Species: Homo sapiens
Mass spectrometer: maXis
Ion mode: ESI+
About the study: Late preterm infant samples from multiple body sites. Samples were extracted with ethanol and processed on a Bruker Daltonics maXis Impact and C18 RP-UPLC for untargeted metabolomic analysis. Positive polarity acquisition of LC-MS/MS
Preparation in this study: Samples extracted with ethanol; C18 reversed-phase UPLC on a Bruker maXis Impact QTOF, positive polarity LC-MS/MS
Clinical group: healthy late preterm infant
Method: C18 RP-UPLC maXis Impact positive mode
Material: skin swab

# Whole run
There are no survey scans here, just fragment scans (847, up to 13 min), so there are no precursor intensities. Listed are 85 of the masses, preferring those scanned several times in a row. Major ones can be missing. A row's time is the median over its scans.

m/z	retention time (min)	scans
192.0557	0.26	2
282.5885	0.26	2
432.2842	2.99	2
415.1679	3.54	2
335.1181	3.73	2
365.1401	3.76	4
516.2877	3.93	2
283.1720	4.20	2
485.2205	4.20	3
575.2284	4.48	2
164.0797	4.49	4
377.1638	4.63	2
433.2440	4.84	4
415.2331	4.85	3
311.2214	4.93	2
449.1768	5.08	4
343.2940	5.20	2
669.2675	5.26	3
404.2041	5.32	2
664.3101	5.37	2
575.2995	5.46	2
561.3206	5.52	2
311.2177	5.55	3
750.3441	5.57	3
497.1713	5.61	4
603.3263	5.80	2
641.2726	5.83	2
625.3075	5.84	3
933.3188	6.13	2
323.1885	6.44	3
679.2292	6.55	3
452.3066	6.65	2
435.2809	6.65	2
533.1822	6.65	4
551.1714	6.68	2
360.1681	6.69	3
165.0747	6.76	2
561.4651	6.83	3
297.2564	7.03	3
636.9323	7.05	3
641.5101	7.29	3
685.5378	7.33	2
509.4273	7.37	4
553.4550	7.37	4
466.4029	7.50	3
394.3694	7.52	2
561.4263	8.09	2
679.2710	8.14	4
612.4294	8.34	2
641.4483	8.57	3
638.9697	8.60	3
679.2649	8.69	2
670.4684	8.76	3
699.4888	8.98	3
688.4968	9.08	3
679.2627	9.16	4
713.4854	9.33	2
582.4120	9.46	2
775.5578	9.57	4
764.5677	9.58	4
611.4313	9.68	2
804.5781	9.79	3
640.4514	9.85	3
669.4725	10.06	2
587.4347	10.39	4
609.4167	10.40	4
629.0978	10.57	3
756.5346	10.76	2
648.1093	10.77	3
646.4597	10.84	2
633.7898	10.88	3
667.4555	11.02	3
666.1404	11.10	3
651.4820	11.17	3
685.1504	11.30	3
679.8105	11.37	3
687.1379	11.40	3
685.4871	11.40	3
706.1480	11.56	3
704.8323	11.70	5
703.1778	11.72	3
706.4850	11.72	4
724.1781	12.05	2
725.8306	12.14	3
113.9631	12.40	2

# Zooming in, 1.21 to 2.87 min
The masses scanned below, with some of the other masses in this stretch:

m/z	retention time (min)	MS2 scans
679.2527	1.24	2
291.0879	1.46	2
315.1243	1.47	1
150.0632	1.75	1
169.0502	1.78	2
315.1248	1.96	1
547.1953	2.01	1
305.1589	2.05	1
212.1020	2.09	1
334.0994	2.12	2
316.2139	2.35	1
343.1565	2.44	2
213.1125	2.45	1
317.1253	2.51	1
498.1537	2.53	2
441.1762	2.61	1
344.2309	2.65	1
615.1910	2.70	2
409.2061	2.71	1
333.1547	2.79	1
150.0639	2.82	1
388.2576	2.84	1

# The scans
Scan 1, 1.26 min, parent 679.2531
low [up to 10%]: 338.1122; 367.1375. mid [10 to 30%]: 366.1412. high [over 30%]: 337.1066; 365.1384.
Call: Ranked ion formulas (unconfirmed): C40H39O10+, score 0.16.

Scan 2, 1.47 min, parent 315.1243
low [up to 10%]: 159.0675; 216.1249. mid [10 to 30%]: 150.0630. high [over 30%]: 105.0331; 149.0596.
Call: [M+H]+ of C18H18O5; probably Diethylene glycol dibenzoate, O=C(OCCOCCOC(=O)c1ccccc1)c1ccccc1 or a near isomer. (p = 0.89).
Structure candidates for C18H18O5 [M+H]+, most likely first: Diethylene glycol dibenzoate, O=C(OCCOCCOC(=O)c1ccccc1)c1ccccc1, p=0.48; other, p=0.52
Peak formulas, by exact mass: 149.0596 C9H9O2+; 105.0331 C7H5O+

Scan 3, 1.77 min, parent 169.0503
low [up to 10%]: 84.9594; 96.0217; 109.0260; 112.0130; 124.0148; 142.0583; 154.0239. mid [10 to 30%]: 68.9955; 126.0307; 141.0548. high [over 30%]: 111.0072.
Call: [M+H]+ of C8H8O4; best candidate, uncertain: 2,6-Dimethoxyquinone, COC1=CC(=O)C=C(OC)C1=O. (p = 0.60). Class: Organooxygen compounds.
Structure candidates for C8H8O4 [M+H]+, most likely first: 2,6-Dimethoxyquinone, COC1=CC(=O)C=C(OC)C1=O, p=0.60; 2,5-Dimethoxy-1,4-benzoquinone, COC1=CC(=O)C(OC)=CC1=O, p=0.14; 4,5-dimethoxycyclohexa-3,5-diene-1,2-dione, COC1=CC(=O)C(=O)C=C1OC, p=0.05; 3,5-dimethoxycyclohexa-3,5-diene-1,2-dione, COC1=CC(=O)C(=O)C(OC)=C1, p=0.04; other, p=0.17
Peak formulas, by exact mass: 141.0548 C7H9O3+ loss of CO; 111.0072 C5H3O3+ loss of C3H6O; 68.9955 C3HO2+

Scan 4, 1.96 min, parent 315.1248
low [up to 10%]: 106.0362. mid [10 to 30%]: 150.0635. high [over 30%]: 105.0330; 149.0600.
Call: [M+H]+ of C18H18O5; best candidate, uncertain: Diethylene glycol dibenzoate, O=C(OCCOCCOC(=O)c1ccccc1)c1ccccc1. (p = 0.56).
Structure candidates for C18H18O5 [M+H]+, most likely first: Diethylene glycol dibenzoate, O=C(OCCOCCOC(=O)c1ccccc1)c1ccccc1, p=0.56; other, p=0.44
Peak formulas, by exact mass: 149.0600 C9H9O2+; 105.0330 C7H5O+

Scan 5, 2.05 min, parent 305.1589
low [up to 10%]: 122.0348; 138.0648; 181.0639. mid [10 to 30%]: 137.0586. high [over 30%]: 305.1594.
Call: Likely Hexaethylene glycol, OCCOCCOCCOCCOCCOCCO (C12H26O7, [M+Na]+). This ion alone may not settle the call. (p = 0.78)

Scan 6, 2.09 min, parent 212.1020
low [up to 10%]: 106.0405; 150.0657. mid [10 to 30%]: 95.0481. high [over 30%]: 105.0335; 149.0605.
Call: [M+H]+ of C11H14O4; best candidate, uncertain: 2-(2-Hydroxyethoxy)ethyl benzoate, O=C(OCCOCCO)c1ccccc1. What was isolated is the M+1 isotope of that ion. (p = 0.56)

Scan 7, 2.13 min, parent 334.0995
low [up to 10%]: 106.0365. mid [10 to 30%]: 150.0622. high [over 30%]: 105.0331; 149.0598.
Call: No annotation.

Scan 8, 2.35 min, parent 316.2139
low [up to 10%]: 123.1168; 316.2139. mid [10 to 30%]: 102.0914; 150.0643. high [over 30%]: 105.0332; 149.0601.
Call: C16H30NO5+; most likely C16H29NO5 as [M+H]+. No structure assigned. A better scan would help confirm this. (p = 0.83).
Structure candidates for C16H29NO5 [M+H]+, most likely first: COC(=O)CCC(=O)OCCN1C(C)(C)CC(O)CC1(C)C, p=0.09; CC1(C)CC(OC(=O)CCCC(=O)O)CC(C)(C)N1CCO (in silico), p=0.03; other, p=0.88
Peak formulas, by exact mass: 316.2139 C16H30NO5+ (precursor); 149.0601 C9H9O2+; 123.1168 C9H15+; 105.0332 C7H5O+; 102.0914 C5H12NO+

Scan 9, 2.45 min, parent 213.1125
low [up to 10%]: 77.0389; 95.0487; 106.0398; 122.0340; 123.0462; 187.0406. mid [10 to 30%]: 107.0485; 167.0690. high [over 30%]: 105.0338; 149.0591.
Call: C11H17O4+; most likely C11H16O4 as [M+H]+. No structure assigned. A better scan would help confirm this. (p = 0.80).
Structure candidates for C11H16O4 [M+H]+, most likely first: 4-(3-hydroxypropyl)-2,6-dimethoxyphenol, COc1cc(CCCO)cc(OC)c1O, p=0.10; 2-[2-hydroxyethoxy(phenyl)methoxy]ethanol, OCCOC(OCCO)c1ccccc1, p=0.03; other, p=0.87
Peak formulas, by exact mass: 167.0690 C9H11O3+ loss of C2H6O; 149.0591 C9H9O2+; 123.0462 C7H7O2+ loss of C4H10O2; 107.0485 C7H7O+; 105.0338 C7H5O+; 95.0487 C6H7O+; 77.0389 C6H5+

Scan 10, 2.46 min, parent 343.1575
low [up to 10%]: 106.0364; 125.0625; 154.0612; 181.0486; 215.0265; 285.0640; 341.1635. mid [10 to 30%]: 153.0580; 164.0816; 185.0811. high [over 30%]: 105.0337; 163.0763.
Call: [M+H]+ of C20H22O5; probably Di(propylene glycol) dibenzoate, CC(COCC(C)OC(=O)c1ccccc1)OC(=O)c1ccccc1 or a near isomer. (p = 0.74).
Structure candidates for C20H22O5 [M+H]+, most likely first: Di(propylene glycol) dibenzoate, CC(COCC(C)OC(=O)c1ccccc1)OC(=O)c1ccccc1, p=0.41; 2-(2-benzoyloxypropoxy)propyl benzoate, CC(COC(=O)c1ccccc1)OCC(C)OC(=O)c1ccccc1, p=0.19; 3-(3-benzoyloxypropoxy)propyl benzoate, O=C(OCCCOCCCOC(=O)c1ccccc1)c1ccccc1, p=0.09; 2-(1-benzoyloxypropan-2-yloxy)propyl benzoate, CC(COC(=O)c1ccccc1)OC(C)COC(=O)c1ccccc1, p=0.07; other, p=0.24
Peak formulas, by exact mass: 185.0811 C9H13O4+; 181.0486 C9H9O4+; 163.0763 C10H11O2+; 105.0337 C7H5O+

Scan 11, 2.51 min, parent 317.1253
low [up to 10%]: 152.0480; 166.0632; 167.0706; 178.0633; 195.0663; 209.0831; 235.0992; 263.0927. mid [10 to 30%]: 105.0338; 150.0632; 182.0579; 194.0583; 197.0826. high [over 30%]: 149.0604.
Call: C14H21O8+; most likely C14H20O8 as [M+H]+. No structure assigned. A better scan would help confirm this. (p = 0.78).
Peak formulas, by exact mass: 235.0992 C13H15O4+; 209.0831 C11H13O4+; 197.0826 C10H13O4+; 167.0706 C9H11O3+; 149.0604 C9H9O2+; 105.0338 C7H5O+

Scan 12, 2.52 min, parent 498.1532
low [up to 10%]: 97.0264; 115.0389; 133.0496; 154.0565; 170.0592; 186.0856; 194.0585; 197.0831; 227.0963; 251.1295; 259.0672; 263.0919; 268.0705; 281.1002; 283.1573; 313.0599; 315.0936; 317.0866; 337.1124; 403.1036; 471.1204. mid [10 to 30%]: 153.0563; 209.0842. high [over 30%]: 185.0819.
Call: Best ion formula, uncertain: C19H29N3NaO9S+. This ion alone may not settle the call. (p = 0.87).
Peak formulas, by exact mass: 227.0963 C8H19O5S+; 209.0842 C8H17O4S+; 185.0819 C9H13O4+; 153.0563 C8H9O3+; 133.0496 C5H9O4+; 115.0389 C5H7O3+; 97.0264 C3H6NaO2+

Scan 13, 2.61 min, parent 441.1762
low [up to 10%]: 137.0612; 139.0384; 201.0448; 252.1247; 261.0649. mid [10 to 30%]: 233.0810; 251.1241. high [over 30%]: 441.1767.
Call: Ranked ion formulas (unconfirmed): C22H25N4O6+, score 0.14.

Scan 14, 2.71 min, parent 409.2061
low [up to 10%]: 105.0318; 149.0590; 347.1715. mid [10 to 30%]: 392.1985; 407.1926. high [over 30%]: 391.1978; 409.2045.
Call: Precursor loses H2O to 391.1978. Ranked ion formulas (unconfirmed): C23H26FN4O2+, score 0.54; C22H33O5S+, score 0.12. If right, neutral C23H25FN4O2, [M+H]+. Under C23H26FN4O2+: fragments: 391.1978 C23H24FN4O+, 149.0590 C9H9O2+.

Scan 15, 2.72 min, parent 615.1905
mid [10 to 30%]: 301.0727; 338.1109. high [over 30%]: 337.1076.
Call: Ranked ion formulas (unconfirmed): C27H35O16+, score 0.42; C25H36NaO16+, score 0.17.

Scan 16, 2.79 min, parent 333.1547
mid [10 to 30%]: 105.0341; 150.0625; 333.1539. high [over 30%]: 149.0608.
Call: [M+NH4]+ of C18H18O5; best candidate, uncertain: Diethylene glycol dibenzoate, O=C(OCCOCCOC(=O)c1ccccc1)c1ccccc1. What was isolated is the M+1 isotope of that ion. (p = 0.67)

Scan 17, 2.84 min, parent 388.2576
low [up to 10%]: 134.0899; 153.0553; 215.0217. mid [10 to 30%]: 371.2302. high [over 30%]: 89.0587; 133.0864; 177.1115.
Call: Likely Octaethylene glycol, OCCOCCOCCOCCOCCOCCOCCOCCO (C16H34O9, [M+NH4]+). (p = 0.90). Class: Organooxygen compounds.
Structure candidates for C16H34O9 [M+NH4]+, most likely first: Octaethylene glycol, OCCOCCOCCOCCOCCOCCOCCOCCO, p=0.90; other, p=0.10
Peak formulas, by exact mass: 371.2302 C16H35O9+ loss of NH3; 177.1115 C8H17O4+ (*CCOCCOCCOCCO); 153.0553 C8H9O3+; 133.0864 C6H13O3+ (*CCOCCOCCO); 89.0587 C4H9O2+ (*CCOCCO)

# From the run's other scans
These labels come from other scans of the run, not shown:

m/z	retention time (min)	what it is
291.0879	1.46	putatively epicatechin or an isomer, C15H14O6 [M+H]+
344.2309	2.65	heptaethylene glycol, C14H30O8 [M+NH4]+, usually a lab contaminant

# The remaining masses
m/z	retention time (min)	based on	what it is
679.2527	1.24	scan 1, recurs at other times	unknown (perhaps background, or a peak's tail)
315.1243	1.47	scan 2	likely Diethylene glycol dibenzoate or an isomer, C18H18O5 [M+H]+, usually a lab contaminant
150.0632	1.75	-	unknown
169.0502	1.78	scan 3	tentatively 2,6-Dimethoxyquinone, C8H8O4 [M+H]+
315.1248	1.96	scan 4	tentatively Diethylene glycol dibenzoate, C18H18O5 [M+H]+, usually a lab contaminant
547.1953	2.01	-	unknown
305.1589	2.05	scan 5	likely Hexaethylene glycol, C12H26O7 [M+Na]+, usually a lab contaminant
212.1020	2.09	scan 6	perhaps an isotope peak of C11H15O4+
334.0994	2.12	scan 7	unknown
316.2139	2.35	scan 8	probably C16H29NO5 [M+H]+
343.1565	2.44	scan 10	likely Di(propylene glycol) dibenzoate or an isomer, C20H22O5 [M+H]+, usually a lab contaminant
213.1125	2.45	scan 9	probably C11H16O4 [M+H]+
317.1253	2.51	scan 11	probably C14H20O8 [M+H]+
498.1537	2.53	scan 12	tentatively C19H29N3NaO9S+
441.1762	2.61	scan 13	unknown
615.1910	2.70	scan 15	unknown
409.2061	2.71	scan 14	unknown
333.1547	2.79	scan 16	perhaps an isotope peak of C18H22NO5+
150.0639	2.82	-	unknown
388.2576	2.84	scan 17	likely Octaethylene glycol, C16H34O9 [M+NH4]+, usually a lab contaminant